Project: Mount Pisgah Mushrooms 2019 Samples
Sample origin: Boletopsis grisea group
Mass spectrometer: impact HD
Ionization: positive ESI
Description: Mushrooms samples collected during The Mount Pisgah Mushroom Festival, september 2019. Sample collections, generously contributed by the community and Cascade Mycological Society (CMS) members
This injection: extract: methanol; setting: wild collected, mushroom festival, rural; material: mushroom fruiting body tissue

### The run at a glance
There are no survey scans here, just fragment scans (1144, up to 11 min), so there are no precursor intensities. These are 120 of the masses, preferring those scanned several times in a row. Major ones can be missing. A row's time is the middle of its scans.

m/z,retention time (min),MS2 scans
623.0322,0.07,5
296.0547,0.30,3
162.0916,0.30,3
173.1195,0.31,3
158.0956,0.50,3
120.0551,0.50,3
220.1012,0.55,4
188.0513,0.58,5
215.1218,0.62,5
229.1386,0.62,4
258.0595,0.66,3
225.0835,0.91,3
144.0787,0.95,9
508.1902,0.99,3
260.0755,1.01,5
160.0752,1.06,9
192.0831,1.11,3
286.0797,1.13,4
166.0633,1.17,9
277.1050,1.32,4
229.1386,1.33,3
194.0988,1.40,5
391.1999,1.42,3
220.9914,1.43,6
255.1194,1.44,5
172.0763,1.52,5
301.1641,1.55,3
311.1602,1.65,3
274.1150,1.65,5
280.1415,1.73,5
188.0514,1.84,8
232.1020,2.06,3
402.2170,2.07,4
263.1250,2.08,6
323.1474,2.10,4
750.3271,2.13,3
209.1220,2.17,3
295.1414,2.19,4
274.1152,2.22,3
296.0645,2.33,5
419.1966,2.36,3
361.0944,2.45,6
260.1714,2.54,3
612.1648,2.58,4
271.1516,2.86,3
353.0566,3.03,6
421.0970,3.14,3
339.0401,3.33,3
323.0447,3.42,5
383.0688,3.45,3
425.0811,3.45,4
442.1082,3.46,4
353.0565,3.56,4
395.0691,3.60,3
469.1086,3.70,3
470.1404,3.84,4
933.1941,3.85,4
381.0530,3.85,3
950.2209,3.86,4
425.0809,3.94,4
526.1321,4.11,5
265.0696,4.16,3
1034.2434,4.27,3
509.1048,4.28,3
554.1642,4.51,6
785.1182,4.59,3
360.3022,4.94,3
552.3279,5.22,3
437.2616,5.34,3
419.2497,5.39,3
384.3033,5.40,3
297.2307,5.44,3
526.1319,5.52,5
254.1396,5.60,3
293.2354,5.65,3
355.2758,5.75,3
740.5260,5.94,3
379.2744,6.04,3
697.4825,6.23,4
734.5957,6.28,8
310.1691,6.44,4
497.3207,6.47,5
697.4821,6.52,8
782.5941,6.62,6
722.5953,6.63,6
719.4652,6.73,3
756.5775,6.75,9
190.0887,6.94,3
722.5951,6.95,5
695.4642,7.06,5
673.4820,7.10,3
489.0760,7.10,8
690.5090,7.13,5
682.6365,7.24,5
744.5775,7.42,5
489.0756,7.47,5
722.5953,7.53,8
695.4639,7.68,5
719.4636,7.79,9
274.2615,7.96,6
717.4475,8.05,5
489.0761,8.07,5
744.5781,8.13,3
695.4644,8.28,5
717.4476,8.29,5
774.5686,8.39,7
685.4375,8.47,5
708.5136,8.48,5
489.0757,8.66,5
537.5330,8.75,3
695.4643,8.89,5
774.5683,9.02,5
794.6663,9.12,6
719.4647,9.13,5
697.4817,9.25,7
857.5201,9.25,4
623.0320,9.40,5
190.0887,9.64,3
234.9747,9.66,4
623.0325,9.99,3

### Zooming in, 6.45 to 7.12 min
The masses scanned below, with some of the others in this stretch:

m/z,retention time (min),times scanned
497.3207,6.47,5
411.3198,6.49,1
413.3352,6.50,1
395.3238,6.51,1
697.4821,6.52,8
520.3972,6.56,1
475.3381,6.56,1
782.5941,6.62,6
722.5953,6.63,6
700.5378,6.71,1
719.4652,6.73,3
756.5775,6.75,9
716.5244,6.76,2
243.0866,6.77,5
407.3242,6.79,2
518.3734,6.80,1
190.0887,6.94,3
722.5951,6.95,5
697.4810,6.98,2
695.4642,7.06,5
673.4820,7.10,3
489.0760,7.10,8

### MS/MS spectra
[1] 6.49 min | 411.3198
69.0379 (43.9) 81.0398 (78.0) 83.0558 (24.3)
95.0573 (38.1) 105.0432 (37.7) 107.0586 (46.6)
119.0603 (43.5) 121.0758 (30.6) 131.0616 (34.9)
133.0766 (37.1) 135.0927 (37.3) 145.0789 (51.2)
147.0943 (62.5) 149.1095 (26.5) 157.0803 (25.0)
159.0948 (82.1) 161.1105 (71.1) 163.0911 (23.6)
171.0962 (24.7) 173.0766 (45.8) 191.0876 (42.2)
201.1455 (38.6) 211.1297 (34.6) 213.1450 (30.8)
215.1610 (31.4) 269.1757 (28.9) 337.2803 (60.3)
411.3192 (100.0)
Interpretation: Low-mass fragments fit 121.0758 C7H9N2+, 119.0603 C7H7N2+.

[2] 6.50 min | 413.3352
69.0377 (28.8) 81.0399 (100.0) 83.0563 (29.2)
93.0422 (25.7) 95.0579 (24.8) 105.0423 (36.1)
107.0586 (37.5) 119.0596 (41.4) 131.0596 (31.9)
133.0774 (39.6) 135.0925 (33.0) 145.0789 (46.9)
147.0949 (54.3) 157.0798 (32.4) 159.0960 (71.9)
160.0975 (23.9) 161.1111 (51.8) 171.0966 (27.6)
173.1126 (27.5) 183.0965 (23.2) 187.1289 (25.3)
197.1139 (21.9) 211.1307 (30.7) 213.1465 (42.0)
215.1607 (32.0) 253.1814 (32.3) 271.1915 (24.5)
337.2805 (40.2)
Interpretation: Low-mass fragments fit 131.0596 C8H7N2+, 119.0596 C7H7N2+.

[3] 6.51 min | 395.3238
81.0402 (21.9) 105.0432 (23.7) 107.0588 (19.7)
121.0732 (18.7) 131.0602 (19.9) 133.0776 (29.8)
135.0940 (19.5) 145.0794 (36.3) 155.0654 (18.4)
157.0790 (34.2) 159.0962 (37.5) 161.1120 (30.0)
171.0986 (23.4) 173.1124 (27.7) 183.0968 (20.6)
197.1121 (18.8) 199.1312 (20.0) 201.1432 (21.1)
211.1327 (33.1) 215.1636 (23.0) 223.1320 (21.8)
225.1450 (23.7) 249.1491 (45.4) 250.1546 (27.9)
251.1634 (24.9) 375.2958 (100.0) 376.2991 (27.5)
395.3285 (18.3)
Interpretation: Low-mass fragments fit 131.0602 C8H7N2+.

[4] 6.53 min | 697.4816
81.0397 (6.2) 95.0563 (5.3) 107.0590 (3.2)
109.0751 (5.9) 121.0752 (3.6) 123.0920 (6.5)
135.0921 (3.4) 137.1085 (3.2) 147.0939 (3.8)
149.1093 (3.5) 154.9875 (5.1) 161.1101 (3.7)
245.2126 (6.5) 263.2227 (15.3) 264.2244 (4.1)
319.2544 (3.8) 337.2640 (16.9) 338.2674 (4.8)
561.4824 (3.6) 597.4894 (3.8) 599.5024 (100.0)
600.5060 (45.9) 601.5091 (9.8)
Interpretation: Likely formula C39H69O8P ([M+H]+, ion C39H70O8P+). Class: Glycerophospholipids.

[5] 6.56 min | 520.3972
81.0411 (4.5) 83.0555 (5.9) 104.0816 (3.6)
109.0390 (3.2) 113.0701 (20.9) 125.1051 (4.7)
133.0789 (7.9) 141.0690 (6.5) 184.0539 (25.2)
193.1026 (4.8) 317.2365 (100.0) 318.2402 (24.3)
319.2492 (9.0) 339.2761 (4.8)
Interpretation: Low-mass fragments fit 141.0690 C11H9+, 113.0701 C5H9N2O+.

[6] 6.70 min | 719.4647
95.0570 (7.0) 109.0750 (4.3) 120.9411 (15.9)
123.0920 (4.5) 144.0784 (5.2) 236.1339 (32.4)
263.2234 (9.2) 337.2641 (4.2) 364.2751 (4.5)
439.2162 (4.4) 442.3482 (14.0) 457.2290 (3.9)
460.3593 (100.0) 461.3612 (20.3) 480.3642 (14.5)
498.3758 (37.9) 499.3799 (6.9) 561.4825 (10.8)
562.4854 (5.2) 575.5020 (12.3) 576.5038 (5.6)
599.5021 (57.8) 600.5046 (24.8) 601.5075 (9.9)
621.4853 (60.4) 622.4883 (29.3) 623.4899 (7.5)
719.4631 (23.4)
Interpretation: Neutral losses: H3PO4 to 621.4853. Best ion formula, uncertain: C39H69NaO8P+. This scan alone may not settle the call.

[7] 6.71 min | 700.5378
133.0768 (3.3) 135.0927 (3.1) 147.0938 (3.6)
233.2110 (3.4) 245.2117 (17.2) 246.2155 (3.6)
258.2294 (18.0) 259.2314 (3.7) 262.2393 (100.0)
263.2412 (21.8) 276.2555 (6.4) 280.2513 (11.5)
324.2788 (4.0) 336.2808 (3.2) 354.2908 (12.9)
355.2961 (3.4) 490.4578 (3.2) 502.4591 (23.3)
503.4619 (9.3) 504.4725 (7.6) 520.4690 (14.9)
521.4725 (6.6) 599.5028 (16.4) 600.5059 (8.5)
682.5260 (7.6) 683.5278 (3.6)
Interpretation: Assigned product ions: 682.5260 C39H72NO8+, 245.2117 C14H29O3+. Best ion formula, uncertain: C39H74NO9+.

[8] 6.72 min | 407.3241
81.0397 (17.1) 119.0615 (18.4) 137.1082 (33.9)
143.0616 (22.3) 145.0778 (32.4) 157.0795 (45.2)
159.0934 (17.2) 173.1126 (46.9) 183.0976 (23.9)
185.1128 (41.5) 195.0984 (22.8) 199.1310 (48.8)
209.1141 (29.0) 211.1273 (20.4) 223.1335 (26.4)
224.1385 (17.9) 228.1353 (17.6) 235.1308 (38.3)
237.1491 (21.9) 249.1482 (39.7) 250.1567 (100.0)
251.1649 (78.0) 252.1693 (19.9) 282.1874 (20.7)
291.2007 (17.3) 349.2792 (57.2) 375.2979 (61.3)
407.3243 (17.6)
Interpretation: Neutral losses: CH4O to 375.2979. Low-mass fragments fit 137.1082 C8H13N2+.

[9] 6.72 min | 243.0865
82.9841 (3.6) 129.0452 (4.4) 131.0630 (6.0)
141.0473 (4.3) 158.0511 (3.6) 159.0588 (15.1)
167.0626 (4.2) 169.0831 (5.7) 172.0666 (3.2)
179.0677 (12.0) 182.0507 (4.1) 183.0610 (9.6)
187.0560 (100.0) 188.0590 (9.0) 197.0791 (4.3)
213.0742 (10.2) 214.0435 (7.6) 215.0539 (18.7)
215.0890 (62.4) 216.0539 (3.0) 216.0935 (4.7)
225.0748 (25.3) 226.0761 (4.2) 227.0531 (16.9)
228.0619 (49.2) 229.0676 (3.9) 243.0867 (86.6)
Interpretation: Neutral losses: H2O to 225.0748, C2H4 to 215.0539, CH2O to 213.0742.

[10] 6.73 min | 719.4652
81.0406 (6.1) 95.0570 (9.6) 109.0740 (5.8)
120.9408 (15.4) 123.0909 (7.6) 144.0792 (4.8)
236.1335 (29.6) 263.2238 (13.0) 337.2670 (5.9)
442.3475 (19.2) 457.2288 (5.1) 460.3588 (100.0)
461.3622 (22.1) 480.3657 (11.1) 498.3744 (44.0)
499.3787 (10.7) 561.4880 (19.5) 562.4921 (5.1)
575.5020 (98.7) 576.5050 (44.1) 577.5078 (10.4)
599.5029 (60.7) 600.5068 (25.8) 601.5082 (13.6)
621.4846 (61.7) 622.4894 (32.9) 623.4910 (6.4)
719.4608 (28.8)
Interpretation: Neutral losses: H3PO4 to 621.4846. Best ion formula, uncertain: C39H69NaO8P+. This scan alone may not settle the call.

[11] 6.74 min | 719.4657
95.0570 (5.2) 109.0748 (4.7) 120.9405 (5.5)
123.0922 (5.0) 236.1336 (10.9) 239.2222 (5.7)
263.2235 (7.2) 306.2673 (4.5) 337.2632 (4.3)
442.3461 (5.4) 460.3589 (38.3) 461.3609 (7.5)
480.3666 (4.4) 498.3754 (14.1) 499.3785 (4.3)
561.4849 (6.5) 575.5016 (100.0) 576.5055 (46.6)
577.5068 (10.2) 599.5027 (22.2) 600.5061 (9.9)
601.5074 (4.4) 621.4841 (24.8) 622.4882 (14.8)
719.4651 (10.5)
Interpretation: Best ion formula, uncertain: C39H69NaO8P+. This scan alone may not settle the call.

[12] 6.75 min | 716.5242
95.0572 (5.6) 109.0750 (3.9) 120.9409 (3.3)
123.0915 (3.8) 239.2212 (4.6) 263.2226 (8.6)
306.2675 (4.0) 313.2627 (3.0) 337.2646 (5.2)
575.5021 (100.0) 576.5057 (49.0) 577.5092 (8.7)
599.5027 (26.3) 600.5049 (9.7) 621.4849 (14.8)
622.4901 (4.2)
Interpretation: PE 34:2, C39H74NO8P, [M+H]+; phosphatidylethanolamine by its class-specific fragments.

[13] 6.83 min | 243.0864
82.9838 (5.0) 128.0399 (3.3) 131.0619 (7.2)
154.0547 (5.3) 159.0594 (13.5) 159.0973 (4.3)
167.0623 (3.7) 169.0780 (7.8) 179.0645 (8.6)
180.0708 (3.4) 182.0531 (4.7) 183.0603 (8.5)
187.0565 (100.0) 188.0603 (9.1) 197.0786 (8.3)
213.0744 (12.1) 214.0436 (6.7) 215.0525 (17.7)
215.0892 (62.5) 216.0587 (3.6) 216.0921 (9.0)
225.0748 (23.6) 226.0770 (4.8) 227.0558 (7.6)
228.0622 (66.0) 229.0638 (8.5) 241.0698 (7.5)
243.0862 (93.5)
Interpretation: Neutral losses: H2O to 225.0748, CH2O to 213.0744.

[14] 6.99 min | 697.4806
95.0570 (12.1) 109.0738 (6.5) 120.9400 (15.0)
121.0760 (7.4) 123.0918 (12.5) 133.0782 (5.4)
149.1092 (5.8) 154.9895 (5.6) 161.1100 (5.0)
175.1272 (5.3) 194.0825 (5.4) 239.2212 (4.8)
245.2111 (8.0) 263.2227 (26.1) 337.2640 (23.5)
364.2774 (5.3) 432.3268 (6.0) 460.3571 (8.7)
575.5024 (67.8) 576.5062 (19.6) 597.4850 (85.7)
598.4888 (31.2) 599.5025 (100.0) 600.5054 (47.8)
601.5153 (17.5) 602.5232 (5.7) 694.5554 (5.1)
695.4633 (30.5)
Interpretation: Likely formula C39H69O8P ([M+H]+, ion C39H70O8P+). Class: Glycerophospholipids.

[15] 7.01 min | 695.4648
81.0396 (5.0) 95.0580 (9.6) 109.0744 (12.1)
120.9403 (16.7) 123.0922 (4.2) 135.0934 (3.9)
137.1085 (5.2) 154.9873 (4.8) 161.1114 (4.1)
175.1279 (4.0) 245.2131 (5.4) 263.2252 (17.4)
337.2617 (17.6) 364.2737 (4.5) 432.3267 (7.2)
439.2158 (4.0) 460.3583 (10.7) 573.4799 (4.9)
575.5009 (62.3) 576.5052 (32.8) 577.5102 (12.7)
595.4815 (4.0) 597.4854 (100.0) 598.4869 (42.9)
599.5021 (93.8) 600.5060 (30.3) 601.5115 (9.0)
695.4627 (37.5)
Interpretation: Neutral losses: H3PO4 to 597.4854. Probably PA 34:2, C37H69O8P, as [M+Na]+. This scan alone may not settle the call.

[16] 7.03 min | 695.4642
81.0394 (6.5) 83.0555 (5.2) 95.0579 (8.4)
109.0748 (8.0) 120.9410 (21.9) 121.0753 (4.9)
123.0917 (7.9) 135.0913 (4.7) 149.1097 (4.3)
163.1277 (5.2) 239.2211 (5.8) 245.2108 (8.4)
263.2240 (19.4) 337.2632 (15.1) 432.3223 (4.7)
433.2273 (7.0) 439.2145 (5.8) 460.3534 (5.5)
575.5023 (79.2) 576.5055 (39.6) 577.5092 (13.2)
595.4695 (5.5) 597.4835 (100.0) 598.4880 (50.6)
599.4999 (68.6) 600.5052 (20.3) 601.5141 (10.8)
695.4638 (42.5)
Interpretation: Neutral losses: H3PO4 to 597.4835. Probably PA 34:2, C37H69O8P, as [M+Na]+. This scan alone may not settle the call.

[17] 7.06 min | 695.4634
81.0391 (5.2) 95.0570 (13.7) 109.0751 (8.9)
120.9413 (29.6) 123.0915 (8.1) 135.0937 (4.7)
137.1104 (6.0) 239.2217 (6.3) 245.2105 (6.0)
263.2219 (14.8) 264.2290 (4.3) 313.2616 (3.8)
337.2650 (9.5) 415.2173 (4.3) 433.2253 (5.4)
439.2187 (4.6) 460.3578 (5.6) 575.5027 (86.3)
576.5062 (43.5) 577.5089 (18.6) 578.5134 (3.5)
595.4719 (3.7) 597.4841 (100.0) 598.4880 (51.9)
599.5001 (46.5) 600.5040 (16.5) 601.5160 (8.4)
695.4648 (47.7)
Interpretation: Neutral losses: H3PO4 to 597.4841. Probably PA 34:2, C37H69O8P, as [M+Na]+. This scan alone may not settle the call.

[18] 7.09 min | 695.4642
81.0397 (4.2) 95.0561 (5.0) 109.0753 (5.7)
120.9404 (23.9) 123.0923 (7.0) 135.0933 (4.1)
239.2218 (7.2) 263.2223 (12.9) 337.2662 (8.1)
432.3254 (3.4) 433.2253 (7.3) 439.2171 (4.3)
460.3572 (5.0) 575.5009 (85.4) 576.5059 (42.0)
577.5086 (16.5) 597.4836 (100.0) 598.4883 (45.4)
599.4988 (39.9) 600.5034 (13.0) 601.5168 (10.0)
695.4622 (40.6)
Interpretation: Neutral losses: H3PO4 to 597.4836. Probably PA 34:2, C37H69O8P, as [M+Na]+. This scan alone may not settle the call.

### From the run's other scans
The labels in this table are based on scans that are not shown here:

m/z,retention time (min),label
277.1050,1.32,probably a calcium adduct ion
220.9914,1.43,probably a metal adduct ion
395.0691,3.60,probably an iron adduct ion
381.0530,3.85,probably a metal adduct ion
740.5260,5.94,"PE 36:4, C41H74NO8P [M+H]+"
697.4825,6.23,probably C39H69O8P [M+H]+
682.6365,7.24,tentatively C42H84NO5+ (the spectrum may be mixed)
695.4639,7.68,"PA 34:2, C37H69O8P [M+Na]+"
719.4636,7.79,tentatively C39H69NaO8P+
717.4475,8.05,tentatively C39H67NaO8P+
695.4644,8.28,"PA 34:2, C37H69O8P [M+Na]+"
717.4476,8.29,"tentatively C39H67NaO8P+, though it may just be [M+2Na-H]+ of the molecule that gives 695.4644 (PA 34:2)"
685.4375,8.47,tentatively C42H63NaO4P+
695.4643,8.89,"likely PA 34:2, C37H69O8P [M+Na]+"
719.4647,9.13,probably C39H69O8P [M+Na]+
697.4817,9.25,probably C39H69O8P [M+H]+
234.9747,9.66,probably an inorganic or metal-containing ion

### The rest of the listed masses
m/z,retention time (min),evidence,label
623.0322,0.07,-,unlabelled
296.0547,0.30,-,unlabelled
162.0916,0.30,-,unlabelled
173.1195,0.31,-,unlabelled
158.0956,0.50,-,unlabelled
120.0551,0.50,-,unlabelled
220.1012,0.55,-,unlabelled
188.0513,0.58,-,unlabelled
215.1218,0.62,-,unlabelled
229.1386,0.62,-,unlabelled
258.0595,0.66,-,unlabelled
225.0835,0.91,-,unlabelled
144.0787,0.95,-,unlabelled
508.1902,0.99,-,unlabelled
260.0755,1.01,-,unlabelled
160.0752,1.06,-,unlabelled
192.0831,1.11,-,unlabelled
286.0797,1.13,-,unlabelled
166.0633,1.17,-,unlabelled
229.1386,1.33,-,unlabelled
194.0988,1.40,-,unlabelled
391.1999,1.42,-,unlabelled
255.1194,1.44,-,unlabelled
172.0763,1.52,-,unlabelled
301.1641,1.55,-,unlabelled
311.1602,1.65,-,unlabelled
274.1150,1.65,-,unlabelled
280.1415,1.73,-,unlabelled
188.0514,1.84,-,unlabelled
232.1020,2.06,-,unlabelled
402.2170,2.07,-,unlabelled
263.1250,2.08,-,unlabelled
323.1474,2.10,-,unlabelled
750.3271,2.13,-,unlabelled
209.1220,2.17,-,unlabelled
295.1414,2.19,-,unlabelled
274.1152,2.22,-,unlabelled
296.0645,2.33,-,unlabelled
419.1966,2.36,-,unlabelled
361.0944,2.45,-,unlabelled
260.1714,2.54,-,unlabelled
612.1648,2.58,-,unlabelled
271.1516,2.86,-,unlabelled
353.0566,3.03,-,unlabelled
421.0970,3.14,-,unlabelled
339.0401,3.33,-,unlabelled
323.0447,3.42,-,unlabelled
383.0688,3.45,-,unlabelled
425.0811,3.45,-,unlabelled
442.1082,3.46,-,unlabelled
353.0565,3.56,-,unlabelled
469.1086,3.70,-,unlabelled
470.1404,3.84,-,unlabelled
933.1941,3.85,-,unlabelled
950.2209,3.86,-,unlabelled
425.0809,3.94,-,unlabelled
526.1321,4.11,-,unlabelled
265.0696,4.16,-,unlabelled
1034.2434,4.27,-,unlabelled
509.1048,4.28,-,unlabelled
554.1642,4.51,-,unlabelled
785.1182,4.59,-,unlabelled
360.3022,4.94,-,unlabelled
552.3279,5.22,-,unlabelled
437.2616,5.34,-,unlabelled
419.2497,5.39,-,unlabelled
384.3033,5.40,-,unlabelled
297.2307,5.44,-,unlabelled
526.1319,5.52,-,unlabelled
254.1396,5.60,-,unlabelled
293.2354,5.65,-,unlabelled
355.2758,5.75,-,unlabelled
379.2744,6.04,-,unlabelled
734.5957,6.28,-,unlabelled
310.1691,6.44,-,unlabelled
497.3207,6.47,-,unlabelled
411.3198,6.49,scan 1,unlabelled
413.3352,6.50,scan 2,unlabelled
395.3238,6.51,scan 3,unlabelled
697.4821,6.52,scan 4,probably C39H69O8P [M+H]+
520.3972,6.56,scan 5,unlabelled
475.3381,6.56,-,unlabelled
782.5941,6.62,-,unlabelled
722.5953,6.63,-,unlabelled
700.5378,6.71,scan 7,tentatively C39H74NO9+
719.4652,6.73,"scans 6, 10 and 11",tentatively C39H69NaO8P+
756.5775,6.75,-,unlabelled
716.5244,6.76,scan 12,"PE 34:2, C39H74NO8P [M+H]+"
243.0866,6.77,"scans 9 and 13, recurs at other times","unlabelled (perhaps background, or a peak's tail)"
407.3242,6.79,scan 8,unlabelled
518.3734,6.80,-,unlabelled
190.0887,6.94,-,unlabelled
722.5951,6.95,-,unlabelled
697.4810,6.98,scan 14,probably C39H69O8P [M+H]+
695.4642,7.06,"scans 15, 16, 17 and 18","likely PA 34:2, C37H69O8P [M+Na]+"
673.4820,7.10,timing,probably [M+H]+ of the molecule that gives 695.4642 (likely PA 34:2)
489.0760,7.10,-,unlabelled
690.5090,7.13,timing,probably [M+NH4]+ of the molecule that gives 695.4642 (likely PA 34:2)
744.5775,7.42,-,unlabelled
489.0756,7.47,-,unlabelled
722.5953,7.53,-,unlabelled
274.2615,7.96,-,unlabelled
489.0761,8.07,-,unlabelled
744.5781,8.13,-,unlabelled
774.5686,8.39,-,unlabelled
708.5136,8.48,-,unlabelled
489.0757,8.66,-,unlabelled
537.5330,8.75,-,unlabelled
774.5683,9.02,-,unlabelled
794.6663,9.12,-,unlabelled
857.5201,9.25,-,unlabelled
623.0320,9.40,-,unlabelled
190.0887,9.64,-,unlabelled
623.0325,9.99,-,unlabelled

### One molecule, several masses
- At 7.06 min, 3 masses probably come from one molecule, likely PA 34:2 (C37H69O8P): 695.4642 [M+Na]+, 673.4820 [M+H]+ and 690.5090 [M+NH4]+.